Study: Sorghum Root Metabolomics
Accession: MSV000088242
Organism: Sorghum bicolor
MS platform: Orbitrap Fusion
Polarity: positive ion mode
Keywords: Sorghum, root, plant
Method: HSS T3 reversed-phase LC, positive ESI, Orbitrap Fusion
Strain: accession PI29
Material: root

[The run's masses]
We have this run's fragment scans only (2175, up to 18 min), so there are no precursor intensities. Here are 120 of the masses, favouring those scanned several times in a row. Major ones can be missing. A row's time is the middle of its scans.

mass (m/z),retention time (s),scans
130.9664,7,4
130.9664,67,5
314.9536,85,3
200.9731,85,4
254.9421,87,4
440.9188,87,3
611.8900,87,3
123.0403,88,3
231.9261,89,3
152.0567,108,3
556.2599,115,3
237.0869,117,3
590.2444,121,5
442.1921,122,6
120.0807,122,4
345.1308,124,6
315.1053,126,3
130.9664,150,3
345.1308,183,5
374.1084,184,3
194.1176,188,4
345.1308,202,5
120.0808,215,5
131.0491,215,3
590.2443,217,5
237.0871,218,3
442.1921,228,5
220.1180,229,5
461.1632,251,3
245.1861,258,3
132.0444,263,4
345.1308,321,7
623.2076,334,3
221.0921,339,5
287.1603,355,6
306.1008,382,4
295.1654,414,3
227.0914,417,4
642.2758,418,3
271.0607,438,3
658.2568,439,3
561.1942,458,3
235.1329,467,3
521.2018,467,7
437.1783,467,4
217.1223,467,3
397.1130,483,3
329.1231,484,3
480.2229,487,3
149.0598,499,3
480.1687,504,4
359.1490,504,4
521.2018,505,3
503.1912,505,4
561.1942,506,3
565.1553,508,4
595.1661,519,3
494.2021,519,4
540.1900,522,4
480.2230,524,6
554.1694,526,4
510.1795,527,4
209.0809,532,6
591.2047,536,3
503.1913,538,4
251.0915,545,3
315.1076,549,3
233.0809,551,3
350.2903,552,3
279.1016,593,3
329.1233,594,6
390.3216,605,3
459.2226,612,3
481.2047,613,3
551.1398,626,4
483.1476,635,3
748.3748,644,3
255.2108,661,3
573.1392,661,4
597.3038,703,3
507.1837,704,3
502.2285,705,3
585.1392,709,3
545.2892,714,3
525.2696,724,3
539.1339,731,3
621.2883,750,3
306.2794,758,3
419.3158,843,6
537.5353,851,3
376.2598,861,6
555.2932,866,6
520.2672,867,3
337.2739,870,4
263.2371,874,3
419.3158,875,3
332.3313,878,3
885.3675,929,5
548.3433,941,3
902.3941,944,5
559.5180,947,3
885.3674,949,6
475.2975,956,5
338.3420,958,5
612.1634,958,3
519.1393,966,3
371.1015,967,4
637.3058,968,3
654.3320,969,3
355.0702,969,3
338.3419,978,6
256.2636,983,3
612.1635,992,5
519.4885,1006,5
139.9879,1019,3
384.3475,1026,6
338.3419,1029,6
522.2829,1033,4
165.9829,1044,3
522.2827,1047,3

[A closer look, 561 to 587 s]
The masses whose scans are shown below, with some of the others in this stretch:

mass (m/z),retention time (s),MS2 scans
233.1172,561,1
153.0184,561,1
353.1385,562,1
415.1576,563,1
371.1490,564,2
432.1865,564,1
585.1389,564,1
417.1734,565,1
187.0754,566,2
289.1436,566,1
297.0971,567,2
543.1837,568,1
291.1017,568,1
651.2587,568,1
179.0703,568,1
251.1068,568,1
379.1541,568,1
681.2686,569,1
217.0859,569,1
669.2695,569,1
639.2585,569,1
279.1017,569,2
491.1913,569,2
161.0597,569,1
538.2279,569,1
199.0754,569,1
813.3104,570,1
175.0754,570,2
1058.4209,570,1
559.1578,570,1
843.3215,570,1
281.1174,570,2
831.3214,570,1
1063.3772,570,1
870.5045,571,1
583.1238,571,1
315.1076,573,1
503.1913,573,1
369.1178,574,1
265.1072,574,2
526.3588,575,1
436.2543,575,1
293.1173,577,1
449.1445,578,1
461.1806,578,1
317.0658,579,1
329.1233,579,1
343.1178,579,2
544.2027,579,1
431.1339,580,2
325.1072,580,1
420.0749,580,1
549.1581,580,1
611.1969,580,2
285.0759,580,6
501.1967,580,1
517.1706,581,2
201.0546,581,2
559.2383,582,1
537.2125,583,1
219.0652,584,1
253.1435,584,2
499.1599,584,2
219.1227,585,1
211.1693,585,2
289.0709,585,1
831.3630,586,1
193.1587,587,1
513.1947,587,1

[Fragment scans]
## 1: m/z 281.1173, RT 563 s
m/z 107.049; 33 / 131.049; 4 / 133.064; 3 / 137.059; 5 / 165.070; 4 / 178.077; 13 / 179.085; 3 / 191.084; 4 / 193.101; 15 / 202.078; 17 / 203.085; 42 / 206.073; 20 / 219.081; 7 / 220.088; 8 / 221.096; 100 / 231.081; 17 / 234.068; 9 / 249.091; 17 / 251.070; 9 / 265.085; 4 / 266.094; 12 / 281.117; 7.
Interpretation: Composition C18H17O3+; not identified further.
Peak formulas, by exact mass:
- 107.049 = C7H7O+
- 137.059 = C8H9O2+
- 178.077 = C14H10+•
- 193.101 = C15H13+ loss of C3H4O3
- 202.078 = C16H10+•
- 203.085 = C16H11+ loss of C2H6O3
- 206.073 = C15H10O+•
- 219.081 = C16H11O+ loss of C2H6O2
- 221.096 = C16H13O+ loss of C2H4O2
- 251.070 = C16H11O3+ loss of C2H6
- 281.117 = precursor

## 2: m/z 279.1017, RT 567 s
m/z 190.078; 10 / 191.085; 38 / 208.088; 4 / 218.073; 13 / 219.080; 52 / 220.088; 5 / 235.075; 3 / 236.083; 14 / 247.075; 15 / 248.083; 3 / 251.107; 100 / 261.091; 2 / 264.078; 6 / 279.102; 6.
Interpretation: Composition C18H15O3+; not identified further.
Peak formulas, by exact mass:
- 191.085 = C15H11+ loss of C3H4O3
- 218.073 = C16H10O+•
- 219.080 = C16H11O+ loss of C2H4O2
- 236.083 = C16H12O2+•
- 247.075 = C17H11O2+ loss of CH4O
- 251.107 = C17H15O2+ loss of CO
- 279.102 = precursor

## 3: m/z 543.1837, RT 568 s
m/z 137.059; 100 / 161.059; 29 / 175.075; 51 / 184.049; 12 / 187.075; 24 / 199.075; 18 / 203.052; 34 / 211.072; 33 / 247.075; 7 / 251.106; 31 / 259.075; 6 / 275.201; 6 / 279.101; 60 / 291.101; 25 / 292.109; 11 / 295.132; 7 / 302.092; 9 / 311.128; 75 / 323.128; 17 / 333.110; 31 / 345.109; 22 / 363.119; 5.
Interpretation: Tentatively COc1cc(C2Oc3c(OC)cc(C=CCOC4OC(CO)C(O)C(O)C4O)cc3C2CO)ccc1O or a related isomer (C26H32O11, [M+Na]+). Class: 2-arylbenzofuran flavonoids.
Chance of each structure for C26H32O11 [M+Na]+:
- COc1cc(C2Oc3c(OC)cc(C=CCOC4OC(CO)C(O)C(O)C4O)cc3C2CO)ccc1O (0.35)
- Dehydrodiconiferyl alcohol 4-O-beta-D-glucopyranoside, COc1cc(C2Oc3c(OC)cc(C=CCO)cc3C2CO)ccc1OC1OC(CO)C(O)C(O)C1O (0.08)
- none of these (0.57)
Peak formulas, by exact mass:
- 137.059 = C8H9O2+
- 161.059 = C10H9O2+
- 175.075 = C11H11O2+
- 184.049 = C10H9NaO2+•
- 187.075 = C12H11O2+
- 199.075 = C13H11O2+
- 203.052 = C6H12NaO6+
- 211.072 = C12H12NaO2+
- 247.075 = C17H11O2+
- 251.106 = C17H15O2+
- 259.075 = C18H11O2+
- 275.201 = C18H27O2+
- 279.101 = C18H15O3+
- 291.101 = C19H15O3+
- 292.109 = C19H16O3+•
- 295.132 = C19H19O3+
- 311.128 = C19H19O4+
- 323.128 = C20H19O4+
- 345.109 = C20H18NaO4+
- 363.119 = C20H20NaO5+

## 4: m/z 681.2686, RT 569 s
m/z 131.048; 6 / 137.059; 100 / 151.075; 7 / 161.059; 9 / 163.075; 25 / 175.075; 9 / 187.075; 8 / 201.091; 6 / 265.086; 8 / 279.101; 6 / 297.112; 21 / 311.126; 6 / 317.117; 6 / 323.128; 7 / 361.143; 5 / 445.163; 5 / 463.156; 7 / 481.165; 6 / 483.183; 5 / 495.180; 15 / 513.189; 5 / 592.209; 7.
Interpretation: By mass alone: 151.075 C9H11O2+, 137.059 C8H9O2+. No confident formula. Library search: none.

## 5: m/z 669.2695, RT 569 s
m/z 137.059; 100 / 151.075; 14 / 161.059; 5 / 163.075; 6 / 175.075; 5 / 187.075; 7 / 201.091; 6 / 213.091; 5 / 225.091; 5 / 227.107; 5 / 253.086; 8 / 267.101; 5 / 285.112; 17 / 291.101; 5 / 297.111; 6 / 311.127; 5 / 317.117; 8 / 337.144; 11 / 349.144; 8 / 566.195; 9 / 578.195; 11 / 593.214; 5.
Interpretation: Ion formula probably C39H41O10+.
Peak formulas, by exact mass:
- 137.059 = C8H9O2+
- 151.075 = C9H11O2+
- 161.059 = C10H9O2+
- 163.075 = C10H11O2+
- 175.075 = C11H11O2+
- 187.075 = C12H11O2+
- 201.091 = C13H13O2+
- 213.091 = C14H13O2+
- 225.091 = C15H13O2+
- 227.107 = C15H15O2+
- 253.086 = C16H13O3+
- 267.101 = C17H15O3+
- 291.101 = C19H15O3+
- 297.111 = C18H17O4+
- 311.127 = C19H19O4+
- 317.117 = C21H17O3+
- 593.214 = C36H33O8+ loss of C3H8O2

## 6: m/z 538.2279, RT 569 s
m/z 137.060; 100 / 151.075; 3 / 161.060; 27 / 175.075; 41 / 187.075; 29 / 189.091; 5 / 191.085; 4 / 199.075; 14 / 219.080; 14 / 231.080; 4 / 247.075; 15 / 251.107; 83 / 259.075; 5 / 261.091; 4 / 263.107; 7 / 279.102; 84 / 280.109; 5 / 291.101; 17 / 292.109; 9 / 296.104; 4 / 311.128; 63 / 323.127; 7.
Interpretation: Appears at about the same time as scan 3, and the two masses fit one molecule, C26H32O11, as [M+Na]+ there and [M+NH4]+ here. From this scan alone: Tentatively Dehydrodiconiferyl alcohol 4-O-beta-D-glucopyranoside, COc1cc(C2Oc3c(OC)cc(C=CCO)cc3C2CO)ccc1OC1OC(CO)C(O)C(O)C1O or a related isomer (C26H32O11, [M+NH4]+).
Peak formulas, by exact mass:
- 137.060 = C8H9O2+
- 161.060 = C10H9O2+
- 175.075 = C11H11O2+
- 187.075 = C12H11O2+
- 189.091 = C12H13O2+
- 199.075 = C13H11O2+
- 219.080 = C16H11O+
- 231.080 = C17H11O+
- 247.075 = C17H11O2+
- 251.107 = C17H15O2+
- 259.075 = C18H11O2+
- 261.091 = C18H13O2+
- 263.107 = C18H15O2+
- 279.102 = C18H15O3+
- 291.101 = C19H15O3+
- 311.128 = C19H19O4+

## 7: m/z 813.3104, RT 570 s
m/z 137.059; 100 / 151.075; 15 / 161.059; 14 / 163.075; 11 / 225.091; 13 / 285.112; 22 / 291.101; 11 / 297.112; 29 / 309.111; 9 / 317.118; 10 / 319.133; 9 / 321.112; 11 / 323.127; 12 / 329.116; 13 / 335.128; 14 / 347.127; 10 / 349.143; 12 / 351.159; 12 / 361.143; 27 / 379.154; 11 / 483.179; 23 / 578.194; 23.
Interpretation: By mass alone: 151.075 C9H11O2+, 137.059 C8H9O2+. No confident formula. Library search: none.

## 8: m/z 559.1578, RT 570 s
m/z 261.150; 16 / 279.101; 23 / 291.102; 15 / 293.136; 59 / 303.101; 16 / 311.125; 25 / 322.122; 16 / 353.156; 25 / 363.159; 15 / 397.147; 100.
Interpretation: Elutes with scan 3, and the two masses fit one molecule, C26H32O11, as [M+Na]+ there and [M+K]+ here. From this scan alone: Tentatively Dehydrodiconiferyl alcohol 4-O-beta-D-glucopyranoside, COc1cc(C2Oc3c(OC)cc(C=CCO)cc3C2CO)ccc1OC1OC(CO)C(O)C(O)C1O or a related isomer (C26H32O11, [M+K]+). Another ion of the same compound would help confirm this.
Peak formulas, by exact mass:
- 279.101 = C18H15O3+
- 303.101 = C20H15O3+
- 311.125 = C14H24KO5+
- 363.159 = C23H23O4+
- 397.147 = C19H25O9+

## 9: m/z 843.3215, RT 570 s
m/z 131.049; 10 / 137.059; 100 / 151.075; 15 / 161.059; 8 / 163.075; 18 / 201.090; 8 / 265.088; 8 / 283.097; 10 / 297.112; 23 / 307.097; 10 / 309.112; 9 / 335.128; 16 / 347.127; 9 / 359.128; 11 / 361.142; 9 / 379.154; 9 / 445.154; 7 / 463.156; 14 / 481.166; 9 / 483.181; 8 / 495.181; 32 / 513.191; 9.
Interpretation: By mass alone: 151.075 C9H11O2+, 137.059 C8H9O2+. No confident formula. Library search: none.

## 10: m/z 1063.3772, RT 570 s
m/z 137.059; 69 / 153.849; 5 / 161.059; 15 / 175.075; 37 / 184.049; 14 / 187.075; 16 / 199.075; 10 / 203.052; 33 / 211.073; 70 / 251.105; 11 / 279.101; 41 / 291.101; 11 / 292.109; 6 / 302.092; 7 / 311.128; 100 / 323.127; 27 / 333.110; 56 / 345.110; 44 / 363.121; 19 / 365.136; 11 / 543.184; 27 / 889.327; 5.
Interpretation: Appears at about the same time as scan 3, and the two masses fit one molecule, C26H32O11, as [M+Na]+ there and [2M+Na]+ here. Without that clue: Tentatively Dehydrodiconiferyl alcohol 4-O-beta-D-glucopyranoside, COc1cc(C2Oc3c(OC)cc(C=CCO)cc3C2CO)ccc1OC1OC(CO)C(O)C(O)C1O or a related isomer (C26H32O11, [2M+Na]+). Another ion of the same compound would help confirm this.
Peak formulas, by exact mass:
- 137.059 = C8H9O2+
- 161.059 = C10H9O2+
- 175.075 = C11H11O2+
- 184.049 = C10H9NaO2+•
- 187.075 = C12H11O2+
- 199.075 = C13H11O2+
- 203.052 = C6H12NaO6+
- 211.073 = C12H12NaO2+
- 251.105 = C17H15O2+
- 279.101 = C18H15O3+
- 291.101 = C19H15O3+
- 311.128 = C19H19O4+
- 323.127 = C20H19O4+
- 363.121 = C22H19O5+
- 365.136 = C20H22NaO5+

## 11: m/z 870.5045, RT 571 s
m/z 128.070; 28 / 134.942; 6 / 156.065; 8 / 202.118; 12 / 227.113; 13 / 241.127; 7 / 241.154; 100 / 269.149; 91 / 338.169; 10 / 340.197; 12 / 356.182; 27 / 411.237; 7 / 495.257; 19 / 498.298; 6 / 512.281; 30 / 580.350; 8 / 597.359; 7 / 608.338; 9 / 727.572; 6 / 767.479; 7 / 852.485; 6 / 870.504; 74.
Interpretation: By mass alone: 156.065 C7H10NO3+, 128.070 C6H10NO2+. No confident formula. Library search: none.

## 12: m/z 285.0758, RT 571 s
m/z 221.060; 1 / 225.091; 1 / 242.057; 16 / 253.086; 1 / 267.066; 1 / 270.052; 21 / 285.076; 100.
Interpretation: Composition C16H13O5+; not identified further.

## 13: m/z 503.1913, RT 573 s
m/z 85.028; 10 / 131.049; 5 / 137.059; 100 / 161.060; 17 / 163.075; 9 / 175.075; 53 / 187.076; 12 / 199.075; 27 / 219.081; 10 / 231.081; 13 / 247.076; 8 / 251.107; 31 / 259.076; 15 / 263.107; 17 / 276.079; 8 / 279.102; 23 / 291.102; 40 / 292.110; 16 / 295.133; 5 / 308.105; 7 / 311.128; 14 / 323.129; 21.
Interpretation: By mass alone: 137.059 C8H9O2+, 85.028 C4H5O2+. No confident formula. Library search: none.

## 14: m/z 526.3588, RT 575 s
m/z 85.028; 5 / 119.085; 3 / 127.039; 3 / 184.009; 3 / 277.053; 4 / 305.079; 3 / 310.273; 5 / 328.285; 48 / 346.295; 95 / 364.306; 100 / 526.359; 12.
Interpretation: Composition C25H52NO10+; not identified further.

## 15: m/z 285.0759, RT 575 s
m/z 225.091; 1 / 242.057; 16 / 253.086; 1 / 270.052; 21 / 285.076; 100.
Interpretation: Composition C16H13O5+; not identified further.

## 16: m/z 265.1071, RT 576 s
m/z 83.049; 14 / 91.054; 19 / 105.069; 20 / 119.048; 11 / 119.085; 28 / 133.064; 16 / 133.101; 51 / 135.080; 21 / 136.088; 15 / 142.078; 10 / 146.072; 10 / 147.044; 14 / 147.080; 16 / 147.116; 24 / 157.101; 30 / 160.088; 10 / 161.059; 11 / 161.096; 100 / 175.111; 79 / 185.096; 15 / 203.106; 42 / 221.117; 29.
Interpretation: Composition C14H17O5+; not identified further.
Peak formulas, by exact mass:
- 83.049 = C5H7O+
- 91.054 = C7H7+
- 105.069 = C8H9+
- 119.048 = C8H7O+
- 119.085 = C9H11+
- 133.064 = C9H9O+
- 133.101 = C10H13+
- 135.080 = C9H11O+
- 136.088 = C9H12O+•
- 146.072 = C10H10O+•
- 147.044 = C9H7O2+
- 147.080 = C10H11O+
- 147.116 = C11H15+
- 157.101 = C12H13+
- 160.088 = C11H12O+•
- 161.059 = C10H9O2+
- 161.096 = C11H13O+
- 175.111 = C12H15O+ loss of C2H2O4
- 185.096 = C13H13O+ loss of CH4O4
- 203.106 = C13H15O2+ loss of CH2O3
- 221.117 = C13H17O3+ loss of CO2

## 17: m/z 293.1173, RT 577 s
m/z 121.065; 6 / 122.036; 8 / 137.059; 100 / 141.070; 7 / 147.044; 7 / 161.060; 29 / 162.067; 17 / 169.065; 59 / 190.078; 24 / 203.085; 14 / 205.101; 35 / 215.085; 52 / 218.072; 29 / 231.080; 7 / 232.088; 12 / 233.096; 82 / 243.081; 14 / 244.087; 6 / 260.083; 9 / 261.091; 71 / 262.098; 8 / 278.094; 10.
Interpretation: Composition C19H17O3+; not identified further.
Peak formulas, by exact mass:
- 121.065 = C8H9O+
- 137.059 = C8H9O2+
- 141.070 = C11H9+
- 147.044 = C9H7O2+
- 161.060 = C10H9O2+
- 162.067 = C10H10O2+•
- 169.065 = C12H9O+
- 190.078 = C15H10+•
- 203.085 = C16H11+ loss of C3H6O3
- 205.101 = C16H13+ loss of C3H4O3
- 215.085 = C17H11+ loss of C2H6O3
- 218.072 = C16H10O+•
- 231.080 = C17H11O+ loss of C2H6O2
- 232.088 = C17H12O+•
- 233.096 = C17H13O+ loss of C2H4O2
- 261.091 = C18H13O2+ loss of CH4O

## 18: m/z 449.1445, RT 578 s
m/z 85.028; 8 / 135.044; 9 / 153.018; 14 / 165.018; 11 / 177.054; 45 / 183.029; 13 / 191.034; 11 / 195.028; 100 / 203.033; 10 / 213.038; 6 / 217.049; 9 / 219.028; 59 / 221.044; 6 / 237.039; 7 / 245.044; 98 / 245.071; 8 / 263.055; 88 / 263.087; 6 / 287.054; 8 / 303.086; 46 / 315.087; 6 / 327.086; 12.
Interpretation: C22H25O10+; most likely C22H24O10 as [M+H]+. No structure assigned.
Peak formulas, by exact mass:
- 85.028 = C4H5O2+
- 135.044 = C8H7O2+
- 153.018 = C7H5O4+
- 165.018 = C8H5O4+
- 177.054 = C10H9O3+
- 183.029 = C8H7O5+
- 191.034 = C10H7O4+
- 195.028 = C9H7O5+
- 203.033 = C11H7O4+
- 213.038 = C9H9O6+
- 217.049 = C12H9O4+
- 219.028 = C11H7O5+
- 221.044 = C11H9O5+
- 237.039 = C11H9O6+
- 245.044 = C13H9O5+
- 263.055 = C13H11O6+
- 287.054 = C15H11O6+
- 303.086 = C16H15O6+
- 327.086 = C18H15O6+

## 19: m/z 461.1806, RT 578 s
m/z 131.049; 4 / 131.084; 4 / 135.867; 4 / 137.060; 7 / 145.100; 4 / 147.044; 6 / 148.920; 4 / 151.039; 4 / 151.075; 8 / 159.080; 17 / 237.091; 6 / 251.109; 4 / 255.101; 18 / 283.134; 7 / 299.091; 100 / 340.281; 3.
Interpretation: By mass alone: 151.075 C9H11O2+, 137.060 C8H9O2+. No confident formula. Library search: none.

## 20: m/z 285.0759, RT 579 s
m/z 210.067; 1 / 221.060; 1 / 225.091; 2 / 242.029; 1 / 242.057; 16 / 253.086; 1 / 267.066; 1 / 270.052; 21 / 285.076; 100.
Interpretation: Tentatively Acacetin, COc1ccc(-c2cc(=O)c3c(O)cc(O)cc3o2)cc1 or a related isomer (C16H12O5, [M+H]+).
Chance of each structure for C16H12O5 [M+H]+:
- Acacetin, COc1ccc(-c2cc(=O)c3c(O)cc(O)cc3o2)cc1 (0.21)
- Genkwanin, COc1cc(O)c2c(=O)cc(-c3ccc(O)cc3)oc2c1 (0.08)
- none of these (0.71)
Peak formulas, by exact mass:
- 242.057 = C14H10O4+•
- 270.052 = C15H10O5+•
- 285.076 = precursor

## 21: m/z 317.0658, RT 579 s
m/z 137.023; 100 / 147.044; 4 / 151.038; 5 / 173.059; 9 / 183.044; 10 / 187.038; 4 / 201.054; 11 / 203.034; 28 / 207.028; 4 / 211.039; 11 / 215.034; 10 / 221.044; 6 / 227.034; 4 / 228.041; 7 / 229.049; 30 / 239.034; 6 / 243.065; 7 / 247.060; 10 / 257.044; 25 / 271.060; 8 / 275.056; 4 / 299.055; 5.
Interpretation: Composition C16H13O7+; not identified further.
Peak formulas, by exact mass:
- 137.023 = C7H5O3+
- 151.038 = C8H7O3+
- 173.059 = C11H9O2+
- 183.044 = C12H7O2+
- 201.054 = C12H9O3+
- 203.034 = C11H7O4+
- 211.039 = C13H7O3+
- 215.034 = C12H7O4+
- 221.044 = C11H9O5+ loss of C5H4O2
- 227.034 = C13H7O4+ loss of C3H6O3
- 229.049 = C13H9O4+ loss of C3H4O3
- 243.065 = C14H11O4+ loss of C2H2O3
- 247.060 = C13H11O5+ loss of C3H2O2
- 257.044 = C14H9O5+ loss of C2H4O2
- 271.060 = C15H11O5+ loss of CH2O2
- 299.055 = C16H11O6+ loss of H2O

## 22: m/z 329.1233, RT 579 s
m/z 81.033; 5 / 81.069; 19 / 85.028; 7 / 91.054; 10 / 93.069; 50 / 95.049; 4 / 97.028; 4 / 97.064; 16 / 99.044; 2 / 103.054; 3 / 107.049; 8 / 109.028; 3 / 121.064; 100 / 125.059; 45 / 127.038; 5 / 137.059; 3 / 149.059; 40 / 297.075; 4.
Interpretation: Composition C15H21O8+; not identified further.
Chance of each structure for C15H22O9 [M+H-H2O]+:
- aucubin, OCC1=CC(O)C2C=COC(OC3OC(CO)C(O)C(O)C3O)C12 (0.49)
- none of these (0.51)
Peak formulas, by exact mass:
- 81.033 = C5H5O+
- 81.069 = C6H9+
- 85.028 = C4H5O2+
- 91.054 = C7H7+
- 93.069 = C7H9+
- 95.049 = C6H7O+
- 97.028 = C5H5O2+
- 97.064 = C6H9O+
- 107.049 = C7H7O+
- 121.064 = C8H9O+
- 125.059 = C7H9O2+
- 127.038 = C6H7O3+
- 149.059 = C9H9O2+

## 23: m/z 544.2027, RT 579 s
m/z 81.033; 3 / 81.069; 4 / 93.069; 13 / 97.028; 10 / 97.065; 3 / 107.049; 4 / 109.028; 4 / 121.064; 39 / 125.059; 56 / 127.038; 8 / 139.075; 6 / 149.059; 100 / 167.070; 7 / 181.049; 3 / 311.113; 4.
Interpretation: C24H34NO13+; most likely C24H30O13 as [M+NH4]+. No structure assigned.
Peak formulas, by exact mass:
- 93.069 = C7H9+
- 97.028 = C5H5O2+
- 109.028 = C6H5O2+
- 121.064 = C8H9O+
- 125.059 = C7H9O2+
- 127.038 = C6H7O3+
- 139.075 = C8H11O2+
- 149.059 = C9H9O2+
- 167.070 = C9H11O3+

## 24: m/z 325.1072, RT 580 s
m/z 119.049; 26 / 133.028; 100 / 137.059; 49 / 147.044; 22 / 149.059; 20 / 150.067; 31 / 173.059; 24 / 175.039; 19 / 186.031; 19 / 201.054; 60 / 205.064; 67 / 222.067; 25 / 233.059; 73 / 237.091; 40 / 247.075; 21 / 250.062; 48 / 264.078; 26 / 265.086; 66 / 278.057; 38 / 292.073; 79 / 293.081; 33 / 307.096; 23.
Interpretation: Composition C19H17O5+; not identified further.
Peak formulas, by exact mass:
- 119.049 = C8H7O+
- 133.028 = C8H5O2+
- 137.059 = C8H9O2+
- 147.044 = C9H7O2+
- 149.059 = C9H9O2+
- 150.067 = C9H10O2+•
- 173.059 = C11H9O2+
- 175.039 = C10H7O3+
- 186.031 = C11H6O3+•
- 201.054 = C12H9O3+
- 205.064 = C15H9O+
- 222.067 = C15H10O2+•
- 233.059 = C16H9O2+ loss of C3H8O3
- 237.091 = C16H13O2+ loss of C3H4O3
- 247.075 = C17H11O2+ loss of C2H6O3
- 250.062 = C16H10O3+•
- 264.078 = C17H12O3+•
- 265.086 = C17H13O3+ loss of C2H4O2
- 278.057 = C17H10O4+•
- 292.073 = C18H12O4+•
- 293.081 = C18H13O4+ loss of CH4O
- 307.096 = C19H15O4+ loss of H2O

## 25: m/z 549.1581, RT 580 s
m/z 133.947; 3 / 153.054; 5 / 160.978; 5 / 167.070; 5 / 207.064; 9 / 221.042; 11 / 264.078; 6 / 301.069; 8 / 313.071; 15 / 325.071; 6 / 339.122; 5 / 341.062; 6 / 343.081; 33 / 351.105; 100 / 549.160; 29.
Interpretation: Comes out with scan 23, and together they fit one molecule, C24H30O13, as [M+NH4]+ there and [M+Na]+ here. The ion is then C24H30NaO13+.

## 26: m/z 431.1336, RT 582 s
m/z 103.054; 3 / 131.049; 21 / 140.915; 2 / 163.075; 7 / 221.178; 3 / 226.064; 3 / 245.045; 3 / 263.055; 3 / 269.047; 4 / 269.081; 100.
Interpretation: Tentatively Ononin, COc1ccc(-c2coc3cc(OC4OC(CO)C(O)C(O)C4O)ccc3c2=O)cc1 or a related isomer (C22H22O9, [M+H]+).
Chance of each structure for C22H22O9 [M+H]+:
- Ononin, COc1ccc(-c2coc3cc(OC4OC(CO)C(O)C(O)C4O)ccc3c2=O)cc1 (0.17)
- none of these (0.83)
Peak formulas, by exact mass:
- 131.049 = C9H7O+
- 163.075 = C10H11O2+
- 269.081 = C16H13O4+

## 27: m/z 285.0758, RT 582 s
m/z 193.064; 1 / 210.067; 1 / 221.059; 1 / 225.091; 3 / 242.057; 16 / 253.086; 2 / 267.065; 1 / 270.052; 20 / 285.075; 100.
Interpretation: Tentatively Acacetin, COc1ccc(-c2cc(=O)c3c(O)cc(O)cc3o2)cc1 or a related isomer (C16H12O5, [M+H]+).
Chance of each structure for C16H12O5 [M+H]+:
- Acacetin, COc1ccc(-c2cc(=O)c3c(O)cc(O)cc3o2)cc1 (0.21)
- Genkwanin, COc1cc(O)c2c(=O)cc(-c3ccc(O)cc3)oc2c1 (0.08)
- none of these (0.71)
Peak formulas, by exact mass:
- 221.059 = C15H9O2+ loss of CH2O2 + H2O
- 242.057 = C14H10O4+•
- 270.052 = C15H10O5+•
- 285.075 = precursor

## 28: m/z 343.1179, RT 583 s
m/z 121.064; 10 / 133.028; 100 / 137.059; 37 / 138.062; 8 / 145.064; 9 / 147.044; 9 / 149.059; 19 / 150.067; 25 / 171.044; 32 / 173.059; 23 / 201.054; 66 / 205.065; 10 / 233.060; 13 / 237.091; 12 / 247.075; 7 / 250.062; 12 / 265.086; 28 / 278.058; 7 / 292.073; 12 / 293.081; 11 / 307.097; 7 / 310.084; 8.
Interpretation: Tentatively Decarboxylated 8,5'-diferulic acid, COc1cc(C=Cc2cc(C=CC(=O)O)cc(OC)c2O)ccc1O or a related isomer (C19H18O6, [M+H]+).
Peak formulas, by exact mass:
- 121.064 = C8H9O+
- 133.028 = C8H5O2+
- 137.059 = C8H9O2+
- 145.064 = C10H9O+
- 147.044 = C9H7O2+
- 149.059 = C9H9O2+
- 150.067 = C9H10O2+•
- 171.044 = C11H7O2+
- 173.059 = C11H9O2+
- 201.054 = C12H9O3+
- 205.065 = C15H9O+
- 233.060 = C16H9O2+
- 237.091 = C16H13O2+
- 247.075 = C17H11O2+
- 250.062 = C16H10O3+•
- 265.086 = C17H13O3+ loss of C2H6O3

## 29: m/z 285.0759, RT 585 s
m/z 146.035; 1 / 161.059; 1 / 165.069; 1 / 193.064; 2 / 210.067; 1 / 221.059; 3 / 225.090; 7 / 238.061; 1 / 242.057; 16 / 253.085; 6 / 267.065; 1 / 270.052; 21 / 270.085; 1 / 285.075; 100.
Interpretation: Tentatively Acacetin, COc1ccc(-c2cc(=O)c3c(O)cc(O)cc3o2)cc1 or a related isomer (C16H12O5, [M+H]+).
Chance of each structure for C16H12O5 [M+H]+:
- Acacetin, COc1ccc(-c2cc(=O)c3c(O)cc(O)cc3o2)cc1 (0.20)
- Genkwanin, COc1cc(O)c2c(=O)cc(-c3ccc(O)cc3)oc2c1 (0.08)
- none of these (0.72)
Peak formulas, by exact mass:
- 161.059 = C10H9O2+
- 165.069 = C13H9+
- 193.064 = C14H9O+ loss of C2H4O4
- 221.059 = C15H9O2+ loss of CH2O2 + H2O
- 242.057 = C14H10O4+•
- 270.052 = C15H10O5+•
- 285.075 = precursor

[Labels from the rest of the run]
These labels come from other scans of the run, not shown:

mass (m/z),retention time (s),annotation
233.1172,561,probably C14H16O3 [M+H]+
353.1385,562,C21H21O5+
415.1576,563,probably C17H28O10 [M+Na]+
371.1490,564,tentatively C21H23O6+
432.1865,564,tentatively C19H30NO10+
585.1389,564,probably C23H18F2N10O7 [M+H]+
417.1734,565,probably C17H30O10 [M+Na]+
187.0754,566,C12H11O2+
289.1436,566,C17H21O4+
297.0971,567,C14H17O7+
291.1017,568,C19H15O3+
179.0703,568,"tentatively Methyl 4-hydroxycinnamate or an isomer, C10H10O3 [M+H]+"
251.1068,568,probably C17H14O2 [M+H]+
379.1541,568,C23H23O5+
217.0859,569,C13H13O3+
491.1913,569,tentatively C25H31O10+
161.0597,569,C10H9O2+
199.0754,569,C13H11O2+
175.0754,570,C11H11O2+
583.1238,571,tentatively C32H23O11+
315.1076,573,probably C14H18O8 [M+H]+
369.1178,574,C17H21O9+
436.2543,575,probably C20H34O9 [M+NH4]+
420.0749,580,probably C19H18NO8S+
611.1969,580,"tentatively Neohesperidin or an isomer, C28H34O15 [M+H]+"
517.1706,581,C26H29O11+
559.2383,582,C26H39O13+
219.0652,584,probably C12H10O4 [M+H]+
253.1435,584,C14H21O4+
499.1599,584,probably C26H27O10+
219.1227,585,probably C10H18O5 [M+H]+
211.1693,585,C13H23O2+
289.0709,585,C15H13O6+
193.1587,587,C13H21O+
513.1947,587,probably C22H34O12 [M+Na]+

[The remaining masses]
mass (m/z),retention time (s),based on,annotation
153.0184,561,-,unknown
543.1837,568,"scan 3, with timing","tentatively COc1cc(C2Oc3c(OC)cc(C=CCOC4OC(CO)C(O)C(O)C4O)cc3C2CO)ccc1O or an isomer, C26H32O11 [M+Na]+, though it may just be [M+Na]+ of the molecule that gives 538.2279 (C26H32O11)"
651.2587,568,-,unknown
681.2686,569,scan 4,unknown
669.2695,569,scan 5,tentatively C39H41O10+
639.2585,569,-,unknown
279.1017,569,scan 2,C18H15O3+
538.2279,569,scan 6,"tentatively Dehydrodiconiferyl alcohol 4-O-beta-D-glucopyranoside or an isomer, C26H32O11 [M+NH4]+"
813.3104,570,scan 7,unknown
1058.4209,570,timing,probably [2M+NH4]+ of the molecule that gives 538.2279 (C26H32O11)
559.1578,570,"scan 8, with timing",probably [M+K]+ of the molecule that gives 538.2279 (C26H32O11)
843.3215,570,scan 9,unknown
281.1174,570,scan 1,C18H17O3+
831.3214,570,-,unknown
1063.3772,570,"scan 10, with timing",probably [2M+Na]+ of the molecule that gives 538.2279 (C26H32O11)
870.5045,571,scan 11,unknown
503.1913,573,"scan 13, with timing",probably [M+H-H2O]+ of the molecule that gives 538.2279 (C26H32O11)
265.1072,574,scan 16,C14H17O5+
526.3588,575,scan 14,probably C25H52NO10+
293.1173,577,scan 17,C19H17O3+
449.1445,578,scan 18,probably C22H24O10 [M+H]+
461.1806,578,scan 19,unknown
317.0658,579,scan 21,C16H13O7+
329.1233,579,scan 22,C15H21O8+
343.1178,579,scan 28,"tentatively Decarboxylated 8,5'-diferulic acid or an isomer, C19H18O6 [M+H]+"
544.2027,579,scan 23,probably C24H30O13 [M+NH4]+
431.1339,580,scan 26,"tentatively Ononin or an isomer, C22H22O9 [M+H]+"
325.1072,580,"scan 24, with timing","probably [M+H-H2O]+ of the molecule that gives 343.1178 (tentatively Decarboxylated 8,5'-diferulic acid or an isomer)"
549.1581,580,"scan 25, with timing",probably [M+Na]+ of the molecule that gives 544.2027 (C24H30O13)
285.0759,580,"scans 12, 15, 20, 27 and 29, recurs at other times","tentatively Acacetin or an isomer, C16H12O5 [M+H]+ (perhaps background, or a peak's tail)"
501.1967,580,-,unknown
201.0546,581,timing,probably [M+H-H2O]+ of the molecule that gives 219.0652 (C12H10O4)
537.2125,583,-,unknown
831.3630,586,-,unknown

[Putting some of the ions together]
- At 569 s, 5 masses probably come from one molecule, tentatively Dehydrodiconiferyl alcohol 4-O-beta-D-glucopyranoside or an isomer (C26H32O11): 538.2279 [M+NH4]+, 559.1578 [M+K]+, 503.1913 [M+H-H2O]+, 1063.3772 [2M+Na]+ and 1058.4209 [2M+NH4]+.
- At 579 s, 2 masses probably come from one molecule, tentatively Decarboxylated 8,5'-diferulic acid or an isomer (C19H18O6): 343.1178 [M+H]+ and 325.1072 [M+H-H2O]+.
- At 579 s, 2 masses probably come from one molecule, C24H30O13: 544.2027 [M+NH4]+ and 549.1581 [M+Na]+.
- At 584 s, 2 masses probably come from one molecule, C12H10O4: 219.0652 [M+H]+ and 201.0546 [M+H-H2O]+.